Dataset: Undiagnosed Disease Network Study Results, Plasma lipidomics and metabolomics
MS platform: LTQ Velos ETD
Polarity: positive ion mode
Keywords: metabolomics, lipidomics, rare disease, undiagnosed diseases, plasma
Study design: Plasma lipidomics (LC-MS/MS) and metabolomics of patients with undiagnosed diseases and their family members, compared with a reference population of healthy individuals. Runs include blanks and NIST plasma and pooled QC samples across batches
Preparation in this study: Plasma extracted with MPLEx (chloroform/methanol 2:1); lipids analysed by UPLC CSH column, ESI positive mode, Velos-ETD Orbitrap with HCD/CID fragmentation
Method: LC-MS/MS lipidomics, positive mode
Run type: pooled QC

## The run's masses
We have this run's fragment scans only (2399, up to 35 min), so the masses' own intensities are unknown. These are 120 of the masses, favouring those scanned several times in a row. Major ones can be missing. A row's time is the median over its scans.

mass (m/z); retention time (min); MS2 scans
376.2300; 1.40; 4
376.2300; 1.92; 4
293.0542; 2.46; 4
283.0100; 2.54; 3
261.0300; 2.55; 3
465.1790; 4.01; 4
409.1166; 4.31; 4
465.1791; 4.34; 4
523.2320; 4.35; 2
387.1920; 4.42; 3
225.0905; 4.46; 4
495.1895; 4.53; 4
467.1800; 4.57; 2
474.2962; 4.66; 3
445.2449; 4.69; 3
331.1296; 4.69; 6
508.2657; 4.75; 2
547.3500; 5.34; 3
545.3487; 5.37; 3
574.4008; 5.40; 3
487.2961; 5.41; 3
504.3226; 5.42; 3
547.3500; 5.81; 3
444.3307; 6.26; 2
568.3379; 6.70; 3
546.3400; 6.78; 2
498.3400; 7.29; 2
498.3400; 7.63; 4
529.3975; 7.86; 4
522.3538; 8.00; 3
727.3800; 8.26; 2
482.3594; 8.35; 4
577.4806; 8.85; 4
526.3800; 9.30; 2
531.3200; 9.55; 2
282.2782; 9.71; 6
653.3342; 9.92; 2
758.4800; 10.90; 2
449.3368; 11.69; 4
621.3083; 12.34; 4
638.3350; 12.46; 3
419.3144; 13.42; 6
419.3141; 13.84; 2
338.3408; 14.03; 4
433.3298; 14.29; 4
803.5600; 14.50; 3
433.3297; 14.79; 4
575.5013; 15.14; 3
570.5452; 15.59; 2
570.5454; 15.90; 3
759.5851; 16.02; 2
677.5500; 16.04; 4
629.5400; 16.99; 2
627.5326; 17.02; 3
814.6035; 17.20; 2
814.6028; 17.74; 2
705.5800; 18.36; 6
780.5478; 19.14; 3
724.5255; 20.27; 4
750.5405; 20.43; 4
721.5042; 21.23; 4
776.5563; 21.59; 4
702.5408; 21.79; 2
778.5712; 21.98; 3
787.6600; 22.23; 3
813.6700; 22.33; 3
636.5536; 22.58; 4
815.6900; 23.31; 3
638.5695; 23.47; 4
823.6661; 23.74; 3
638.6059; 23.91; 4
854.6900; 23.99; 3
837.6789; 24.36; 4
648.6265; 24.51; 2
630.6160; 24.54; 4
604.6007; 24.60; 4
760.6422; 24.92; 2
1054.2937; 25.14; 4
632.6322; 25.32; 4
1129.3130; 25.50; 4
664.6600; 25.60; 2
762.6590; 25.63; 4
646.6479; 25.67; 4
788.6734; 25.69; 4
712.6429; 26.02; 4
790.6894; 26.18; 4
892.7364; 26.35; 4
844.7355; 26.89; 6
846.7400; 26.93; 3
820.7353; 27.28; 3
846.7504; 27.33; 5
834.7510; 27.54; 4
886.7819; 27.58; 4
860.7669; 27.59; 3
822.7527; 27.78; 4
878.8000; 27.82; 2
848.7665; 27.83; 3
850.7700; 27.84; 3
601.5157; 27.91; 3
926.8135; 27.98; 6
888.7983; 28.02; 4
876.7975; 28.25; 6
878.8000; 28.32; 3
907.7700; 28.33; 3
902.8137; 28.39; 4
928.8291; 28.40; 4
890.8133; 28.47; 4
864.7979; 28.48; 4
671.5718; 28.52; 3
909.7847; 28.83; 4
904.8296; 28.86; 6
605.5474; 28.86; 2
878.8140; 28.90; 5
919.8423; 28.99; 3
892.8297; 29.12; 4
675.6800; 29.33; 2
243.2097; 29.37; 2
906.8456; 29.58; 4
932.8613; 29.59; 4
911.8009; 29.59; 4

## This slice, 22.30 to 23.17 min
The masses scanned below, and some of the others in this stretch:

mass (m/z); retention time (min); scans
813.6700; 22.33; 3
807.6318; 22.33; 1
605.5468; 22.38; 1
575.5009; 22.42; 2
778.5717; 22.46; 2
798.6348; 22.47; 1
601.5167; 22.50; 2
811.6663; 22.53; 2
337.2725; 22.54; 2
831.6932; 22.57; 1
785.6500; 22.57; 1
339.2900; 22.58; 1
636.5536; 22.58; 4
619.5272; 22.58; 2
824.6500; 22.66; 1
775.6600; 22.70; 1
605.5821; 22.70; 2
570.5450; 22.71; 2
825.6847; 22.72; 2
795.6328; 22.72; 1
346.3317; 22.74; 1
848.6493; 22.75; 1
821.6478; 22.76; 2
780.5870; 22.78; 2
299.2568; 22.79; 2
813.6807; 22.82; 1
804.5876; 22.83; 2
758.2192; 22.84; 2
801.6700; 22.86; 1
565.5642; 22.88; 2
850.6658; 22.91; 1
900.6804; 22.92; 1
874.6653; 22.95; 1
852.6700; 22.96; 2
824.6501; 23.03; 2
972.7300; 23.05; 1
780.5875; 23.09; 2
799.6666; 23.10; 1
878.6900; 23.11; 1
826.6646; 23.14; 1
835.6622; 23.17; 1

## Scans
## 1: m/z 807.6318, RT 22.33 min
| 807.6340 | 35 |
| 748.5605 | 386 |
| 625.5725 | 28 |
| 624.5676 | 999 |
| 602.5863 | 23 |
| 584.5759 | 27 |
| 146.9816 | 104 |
A weak lead: SM 40:2;O2, C45H89N2O6P, [M+Na]+. Estimated probability 0.51.
Peaks: 146.9816 C2H5NaO4P+; 748.5605 C42H80NNaO6P+; 807.6340 C45H89N2NaO6P+ (precursor)

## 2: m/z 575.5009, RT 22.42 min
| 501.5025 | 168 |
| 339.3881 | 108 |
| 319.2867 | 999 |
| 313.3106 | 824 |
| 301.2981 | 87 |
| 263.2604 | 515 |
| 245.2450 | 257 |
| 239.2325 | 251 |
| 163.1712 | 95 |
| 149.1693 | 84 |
The ion is C37H67O4+. This scan alone may not settle the call.

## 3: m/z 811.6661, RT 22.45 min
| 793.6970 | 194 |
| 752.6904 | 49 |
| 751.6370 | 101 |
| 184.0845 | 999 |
Probably SM 42:3;O2, C47H91N2O6P, as [M+H]+. This scan alone may not settle the call. Estimated probability 0.72.
Peaks: 751.6370 C46H88O5P+

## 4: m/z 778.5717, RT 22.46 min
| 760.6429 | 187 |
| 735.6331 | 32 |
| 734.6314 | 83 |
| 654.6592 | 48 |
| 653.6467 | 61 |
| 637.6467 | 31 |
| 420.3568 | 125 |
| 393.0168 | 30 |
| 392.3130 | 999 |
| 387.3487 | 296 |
The ion is C45H81NO7P+. This scan alone may not settle the call.

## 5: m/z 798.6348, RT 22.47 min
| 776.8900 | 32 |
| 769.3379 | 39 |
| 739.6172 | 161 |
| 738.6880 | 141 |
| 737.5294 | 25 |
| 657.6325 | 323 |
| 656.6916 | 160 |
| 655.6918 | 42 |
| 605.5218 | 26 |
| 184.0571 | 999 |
The ion is C46H89NO7P+. This scan alone may not settle the call.

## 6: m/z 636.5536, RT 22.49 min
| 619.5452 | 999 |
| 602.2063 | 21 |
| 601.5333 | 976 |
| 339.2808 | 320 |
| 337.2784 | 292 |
Ion formula probably C39H74NO5+. Some main peaks are unassigned, so the spectrum may be mixed.

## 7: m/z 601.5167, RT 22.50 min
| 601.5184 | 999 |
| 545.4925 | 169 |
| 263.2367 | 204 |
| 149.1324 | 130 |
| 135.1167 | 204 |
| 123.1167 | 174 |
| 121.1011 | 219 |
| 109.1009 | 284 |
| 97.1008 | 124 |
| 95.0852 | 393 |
Ion formula probably C39H69O4+. Estimated probability 0.85.
Peaks: 95.0852 C7H11+; 97.1008 C7H13+; 109.1009 C8H13+; 121.1011 C9H13+; 123.1167 C9H15+; 135.1167 C10H15+; 149.1324 C11H17+; 263.2367 C18H31O+; 545.4925 C36H65O3+; 601.5184 C39H69O4+ (precursor)

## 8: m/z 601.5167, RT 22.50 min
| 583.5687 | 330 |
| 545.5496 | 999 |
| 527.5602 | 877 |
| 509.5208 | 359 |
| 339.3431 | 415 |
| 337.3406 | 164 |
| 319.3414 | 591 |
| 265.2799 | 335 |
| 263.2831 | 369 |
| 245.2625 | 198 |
Ion formula probably C39H69O4+. This scan alone may not settle the call.

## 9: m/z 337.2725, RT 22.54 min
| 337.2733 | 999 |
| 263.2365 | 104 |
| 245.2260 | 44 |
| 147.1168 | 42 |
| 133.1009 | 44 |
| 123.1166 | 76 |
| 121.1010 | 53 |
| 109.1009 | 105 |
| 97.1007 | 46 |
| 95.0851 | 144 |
The ion is C21H37O3+. Estimated probability 1.00.
Peaks: 95.0851 C7H11+; 97.1007 C7H13+; 109.1009 C8H13+; 121.1010 C9H13+; 123.1166 C9H15+; 133.1009 C10H13+; 147.1168 C11H15+; 245.2260 C18H29+; 263.2365 C18H31O+; 337.2733 C21H37O3+ (precursor)

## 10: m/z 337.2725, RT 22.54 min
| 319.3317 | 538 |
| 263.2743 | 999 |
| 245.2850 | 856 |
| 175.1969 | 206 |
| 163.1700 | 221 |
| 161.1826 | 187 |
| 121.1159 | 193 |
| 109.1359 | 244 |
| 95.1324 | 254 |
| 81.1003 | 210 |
Ion formula probably C21H37O3+.

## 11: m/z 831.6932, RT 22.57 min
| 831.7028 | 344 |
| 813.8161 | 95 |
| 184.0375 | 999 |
Probably SM 42:1;O3, C47H95N2O7P, as [M+H]+. This scan alone may not settle the call. Estimated probability 0.73.
Peaks: 184.0375 C4H11NO5P+; 831.7028 C47H96N2O7P+ (precursor)

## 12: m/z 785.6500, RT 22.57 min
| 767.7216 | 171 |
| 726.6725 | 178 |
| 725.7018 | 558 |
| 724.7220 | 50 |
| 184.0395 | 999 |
C45H90N2O6P+; most likely C45H89N2O6P as [M+H]+. No structure assigned. Estimated probability 0.83.
Peaks: 184.0395 C11H6NO2+

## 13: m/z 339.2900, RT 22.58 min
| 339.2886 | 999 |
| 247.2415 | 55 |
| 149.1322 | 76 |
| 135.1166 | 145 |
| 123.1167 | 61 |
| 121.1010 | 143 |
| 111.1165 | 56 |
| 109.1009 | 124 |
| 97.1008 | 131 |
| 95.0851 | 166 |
C21H39O3+; most likely C21H40O4 as [M+H-H2O]+. No structure assigned. Estimated probability 0.84.
Peaks: 95.0851 C7H11+; 97.1008 C7H13+; 109.1009 C8H13+; 111.1165 C8H15+; 121.1010 C9H13+; 123.1167 C9H15+; 135.1166 C10H15+; 149.1322 C11H17+; 247.2415 C18H31+; 339.2886 C21H39O3+ (precursor)

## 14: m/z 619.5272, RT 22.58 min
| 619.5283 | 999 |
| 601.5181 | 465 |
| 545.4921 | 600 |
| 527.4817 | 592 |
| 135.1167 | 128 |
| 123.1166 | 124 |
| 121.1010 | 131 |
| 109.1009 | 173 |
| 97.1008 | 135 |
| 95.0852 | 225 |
C39H71O5+; most likely C39H70O5 as [M+H]+. No structure assigned. Estimated probability 0.85.
Peaks: 95.0852 C7H11+; 97.1008 C7H13+; 109.1009 C8H13+; 121.1010 C9H13+; 123.1166 C9H15+; 135.1167 C10H15+; 527.4817 C36H63O2+; 545.4921 C36H65O3+; 601.5181 C39H69O4+; 619.5283 C39H71O5+ (precursor)

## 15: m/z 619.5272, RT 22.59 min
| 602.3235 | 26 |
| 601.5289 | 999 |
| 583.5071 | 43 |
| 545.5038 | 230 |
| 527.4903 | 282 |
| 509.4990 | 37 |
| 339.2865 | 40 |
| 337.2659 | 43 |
Ion formula probably C39H71O5+. This scan alone may not settle the call. Some main peaks are unassigned, so the spectrum may be mixed.

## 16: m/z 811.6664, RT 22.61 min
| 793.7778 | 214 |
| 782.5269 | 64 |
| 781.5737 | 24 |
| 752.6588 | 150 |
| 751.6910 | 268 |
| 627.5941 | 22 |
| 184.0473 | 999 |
The ion is C47H92N2O6P+. This scan alone may not settle the call.

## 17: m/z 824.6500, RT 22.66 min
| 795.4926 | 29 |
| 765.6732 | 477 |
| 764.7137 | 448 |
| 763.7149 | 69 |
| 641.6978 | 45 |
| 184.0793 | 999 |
Ion formula probably C48H91NO7P+. This scan alone may not settle the call. Some main peaks are unassigned, so the spectrum may be mixed.

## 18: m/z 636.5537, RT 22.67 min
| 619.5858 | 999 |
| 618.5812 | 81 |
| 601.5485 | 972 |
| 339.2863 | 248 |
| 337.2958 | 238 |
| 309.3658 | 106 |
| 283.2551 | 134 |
The ion is C39H74NO5+.

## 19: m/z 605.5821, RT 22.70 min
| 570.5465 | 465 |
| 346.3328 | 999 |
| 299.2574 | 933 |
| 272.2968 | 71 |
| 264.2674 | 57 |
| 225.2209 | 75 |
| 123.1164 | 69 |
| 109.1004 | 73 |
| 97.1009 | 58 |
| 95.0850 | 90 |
Likely inorganic or metal-containing ion. This scan alone may not settle the call. Estimated probability 0.78.

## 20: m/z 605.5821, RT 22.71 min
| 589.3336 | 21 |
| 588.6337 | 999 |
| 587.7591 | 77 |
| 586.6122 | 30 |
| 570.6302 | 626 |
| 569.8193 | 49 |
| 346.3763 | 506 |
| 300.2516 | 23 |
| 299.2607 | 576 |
Likely inorganic or metal-containing ion. This scan alone may not settle the call. Estimated probability 0.78.

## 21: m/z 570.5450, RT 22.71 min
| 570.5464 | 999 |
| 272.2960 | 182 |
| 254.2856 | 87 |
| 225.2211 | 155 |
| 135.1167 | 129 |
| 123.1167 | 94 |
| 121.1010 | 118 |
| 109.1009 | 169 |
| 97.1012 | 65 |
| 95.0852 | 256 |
Fragments with one fitting formula: 135.1167 C10H15+, 123.1167 C9H15+, 121.1010 C9H13+, 109.1009 C8H13+, 97.1012 C7H13+, 95.0852 C7H11+.

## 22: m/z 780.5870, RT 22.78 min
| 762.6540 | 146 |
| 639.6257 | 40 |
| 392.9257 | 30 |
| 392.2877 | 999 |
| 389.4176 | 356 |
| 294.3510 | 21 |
The ion is C45H83NO7P+. This scan alone may not settle the call.

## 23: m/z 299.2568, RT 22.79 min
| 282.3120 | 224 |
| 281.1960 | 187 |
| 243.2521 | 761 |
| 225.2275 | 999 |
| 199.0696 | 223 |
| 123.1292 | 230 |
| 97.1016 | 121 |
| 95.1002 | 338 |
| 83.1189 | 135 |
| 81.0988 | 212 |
The ion is C18H35O3+. This scan alone may not settle the call.

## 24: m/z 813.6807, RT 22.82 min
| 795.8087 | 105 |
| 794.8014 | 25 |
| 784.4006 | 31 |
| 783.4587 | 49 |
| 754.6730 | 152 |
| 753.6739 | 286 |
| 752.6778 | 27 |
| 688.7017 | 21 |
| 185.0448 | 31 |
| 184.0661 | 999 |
Ion formula probably C47H94N2O6P+. This scan alone may not settle the call.

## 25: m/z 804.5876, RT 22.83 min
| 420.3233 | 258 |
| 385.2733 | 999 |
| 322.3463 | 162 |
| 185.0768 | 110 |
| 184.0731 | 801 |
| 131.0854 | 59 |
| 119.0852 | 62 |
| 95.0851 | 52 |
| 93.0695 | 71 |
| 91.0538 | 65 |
The ion is C47H83NO7P+. Estimated probability 1.00. Class: Glycerophospholipids.
Peaks: 91.0538 C7H7+; 93.0695 C7H9+; 95.0851 C7H11+; 119.0852 C9H11+; 131.0854 C10H11+; 184.0731 C5H15NO4P+; 322.3463 C22H44N+; 385.2733 C25H37O3+

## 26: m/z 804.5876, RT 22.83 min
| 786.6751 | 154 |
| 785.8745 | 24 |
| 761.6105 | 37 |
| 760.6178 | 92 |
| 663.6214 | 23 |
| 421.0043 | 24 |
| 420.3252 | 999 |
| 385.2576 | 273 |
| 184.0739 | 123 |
The ion is C47H83NO7P+. This scan alone may not settle the call. Estimated probability 0.96.
Peaks: 420.3252 C29H42NO+

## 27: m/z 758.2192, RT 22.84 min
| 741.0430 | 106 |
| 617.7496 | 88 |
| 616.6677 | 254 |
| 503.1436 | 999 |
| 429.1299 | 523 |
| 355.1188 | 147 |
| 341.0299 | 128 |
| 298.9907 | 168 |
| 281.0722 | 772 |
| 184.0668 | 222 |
Likely siloxane background ion. This scan alone may not settle the call. Estimated probability 0.93.

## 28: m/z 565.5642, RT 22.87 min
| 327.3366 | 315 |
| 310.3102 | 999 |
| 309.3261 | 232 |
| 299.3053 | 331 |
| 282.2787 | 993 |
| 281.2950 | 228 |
Likely N-[2-(hexadecanoylamino)ethyl]octadecanamide, CCCCCCCCCCCCCCCCCC(=O)NCCNC(=O)CCCCCCCCCCCCCCC or a close isomer (C36H72N2O2, [M+H]+). Estimated probability 0.73. Class: Fatty Acyls.
Peaks: 281.2950 C18H37N2+; 282.2787 C18H36NO+; 299.3053 C18H39N2O+; 309.3261 C20H41N2+; 310.3102 C20H40NO+; 327.3366 C20H43N2O+

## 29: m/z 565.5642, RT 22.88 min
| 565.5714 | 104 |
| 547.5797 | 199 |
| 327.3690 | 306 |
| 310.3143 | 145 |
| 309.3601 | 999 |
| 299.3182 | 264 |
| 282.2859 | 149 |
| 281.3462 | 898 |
The ion is C36H73N2O2+. This scan alone may not settle the call. Some main peaks are unassigned, so the spectrum may be mixed.

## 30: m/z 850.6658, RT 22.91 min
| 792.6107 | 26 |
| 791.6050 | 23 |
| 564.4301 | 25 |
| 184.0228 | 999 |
Ion formula probably C50H93NO7P+. This scan alone may not settle the call.

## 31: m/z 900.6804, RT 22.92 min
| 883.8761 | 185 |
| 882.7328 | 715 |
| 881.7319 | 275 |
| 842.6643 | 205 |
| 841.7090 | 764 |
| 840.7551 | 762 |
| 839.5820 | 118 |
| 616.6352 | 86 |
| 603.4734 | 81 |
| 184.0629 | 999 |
Ion formula probably C54H95NO7P+. This scan alone may not settle the call.

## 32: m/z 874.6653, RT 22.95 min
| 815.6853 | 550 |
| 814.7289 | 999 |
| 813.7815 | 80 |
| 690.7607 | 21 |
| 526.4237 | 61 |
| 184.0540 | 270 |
Ion formula probably C52H93NO7P+. This scan alone may not settle the call. Some main peaks are unassigned, so the spectrum may be mixed.

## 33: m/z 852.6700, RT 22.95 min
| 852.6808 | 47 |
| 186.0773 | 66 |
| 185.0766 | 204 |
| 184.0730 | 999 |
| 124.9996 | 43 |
Probably PC O-42:5, C50H92NO7P, as [M+H]+. What was isolated is the M+2 isotope of that ion. Estimated probability 0.72.

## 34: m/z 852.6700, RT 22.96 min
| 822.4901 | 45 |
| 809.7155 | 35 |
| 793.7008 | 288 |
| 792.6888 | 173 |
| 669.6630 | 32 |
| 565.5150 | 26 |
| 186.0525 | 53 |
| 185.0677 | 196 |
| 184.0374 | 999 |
A weak lead: PC O-42:5, C50H92NO7P, [M+H]+. What was isolated is the M+2 isotope of that ion. Estimated probability 0.54.

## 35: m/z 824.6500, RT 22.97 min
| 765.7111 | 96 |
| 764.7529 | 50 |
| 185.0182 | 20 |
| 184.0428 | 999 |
Ion formula probably C48H91NO7P+. Estimated probability 0.88. Class: Glycerophospholipids. This scan alone may not settle the call.

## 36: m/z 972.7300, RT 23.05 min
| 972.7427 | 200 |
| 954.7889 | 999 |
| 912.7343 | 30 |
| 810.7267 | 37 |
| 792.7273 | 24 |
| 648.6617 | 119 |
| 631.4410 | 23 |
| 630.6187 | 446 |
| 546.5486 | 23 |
Ion formula probably C54H102NO13+. Some main peaks are unassigned, so the spectrum may be mixed.

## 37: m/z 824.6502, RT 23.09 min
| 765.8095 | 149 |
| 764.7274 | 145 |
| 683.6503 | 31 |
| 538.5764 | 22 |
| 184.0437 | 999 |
Ion formula probably C48H91NO7P+. Estimated probability 0.72.

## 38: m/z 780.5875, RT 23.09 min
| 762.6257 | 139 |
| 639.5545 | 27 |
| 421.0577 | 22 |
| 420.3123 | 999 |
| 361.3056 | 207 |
Ion formula probably C45H83NO7P+. Estimated probability 0.78. Class: Glycerophospholipids. This scan alone may not settle the call.

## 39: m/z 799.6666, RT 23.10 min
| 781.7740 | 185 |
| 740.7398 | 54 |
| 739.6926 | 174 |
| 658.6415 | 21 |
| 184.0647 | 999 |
Ion formula probably C46H92N2O6P+. Estimated probability 0.59.

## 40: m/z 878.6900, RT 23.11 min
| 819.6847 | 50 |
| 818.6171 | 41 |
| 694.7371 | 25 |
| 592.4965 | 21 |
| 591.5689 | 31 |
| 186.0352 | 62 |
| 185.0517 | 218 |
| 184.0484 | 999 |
Ion formula probably C52H95NO7P+. What was isolated is the M+2 isotope of that ion. Estimated probability 0.51.

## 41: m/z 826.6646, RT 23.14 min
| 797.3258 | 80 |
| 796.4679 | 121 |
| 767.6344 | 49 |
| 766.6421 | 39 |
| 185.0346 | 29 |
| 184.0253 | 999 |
Ion formula probably C48H93NO7P+. This scan alone may not settle the call.

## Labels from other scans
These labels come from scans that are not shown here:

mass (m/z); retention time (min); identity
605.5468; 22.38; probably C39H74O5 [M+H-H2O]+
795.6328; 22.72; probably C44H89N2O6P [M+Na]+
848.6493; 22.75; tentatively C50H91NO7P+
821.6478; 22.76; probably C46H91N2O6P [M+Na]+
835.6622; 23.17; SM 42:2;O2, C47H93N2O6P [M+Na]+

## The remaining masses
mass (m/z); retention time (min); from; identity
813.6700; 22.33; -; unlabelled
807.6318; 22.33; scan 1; tentatively SM 40:2;O2, C45H89N2O6P [M+Na]+
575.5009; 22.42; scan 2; probably C37H67O4+
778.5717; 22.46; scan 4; probably C45H81NO7P+
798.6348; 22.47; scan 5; probably C46H89NO7P+
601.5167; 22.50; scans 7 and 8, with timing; probably [M+H-H2O]+ of the molecule that gives 619.5272 (C39H70O5)
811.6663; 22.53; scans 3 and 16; likely SM 42:3;O2, C47H91N2O6P [M+H]+
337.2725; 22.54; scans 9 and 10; C21H37O3+
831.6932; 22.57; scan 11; likely SM 42:1;O3, C47H95N2O7P [M+H]+
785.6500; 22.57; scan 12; probably C45H89N2O6P [M+H]+
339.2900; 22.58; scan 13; probably C21H40O4 [M+H-H2O]+
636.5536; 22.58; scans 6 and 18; tentatively C39H74NO5+ (the spectrum may be mixed)
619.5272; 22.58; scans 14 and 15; probably C39H70O5 [M+H]+
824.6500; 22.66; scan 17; tentatively C48H91NO7P+ (the spectrum may be mixed)
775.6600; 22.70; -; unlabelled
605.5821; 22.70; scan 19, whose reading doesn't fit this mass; unlabelled
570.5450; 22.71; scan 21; unlabelled
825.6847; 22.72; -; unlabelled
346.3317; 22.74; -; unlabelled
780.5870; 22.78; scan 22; probably C45H83NO7P+
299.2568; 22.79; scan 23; probably C18H35O3+
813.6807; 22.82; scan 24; tentatively C47H94N2O6P+
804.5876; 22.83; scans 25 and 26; C47H83NO7P+
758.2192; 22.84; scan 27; probably a siloxane background ion
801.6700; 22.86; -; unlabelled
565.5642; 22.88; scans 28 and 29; likely N-[2-(hexadecanoylamino)ethyl]octadecanamide or an isomer, C36H72N2O2 [M+H]+, usually a lab contaminant
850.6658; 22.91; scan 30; tentatively C50H93NO7P+
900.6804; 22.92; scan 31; tentatively C54H95NO7P+
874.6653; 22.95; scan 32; tentatively C52H93NO7P+ (the spectrum may be mixed)
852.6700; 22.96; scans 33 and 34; perhaps an isotope peak of C50H93NO7P+
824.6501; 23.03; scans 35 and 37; tentatively C48H91NO7P+
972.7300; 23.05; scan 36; tentatively C54H102NO13+ (the spectrum may be mixed)
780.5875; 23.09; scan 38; tentatively C45H83NO7P+
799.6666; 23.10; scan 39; tentatively C46H92N2O6P+
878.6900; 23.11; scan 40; perhaps an isotope peak of C52H95NO7P+
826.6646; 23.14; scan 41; tentatively C48H93NO7P+

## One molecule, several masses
- At 22.58 min, 2 masses probably come from one molecule, C39H70O5: 619.5272 [M+H]+ and 601.5167 [M+H-H2O]+.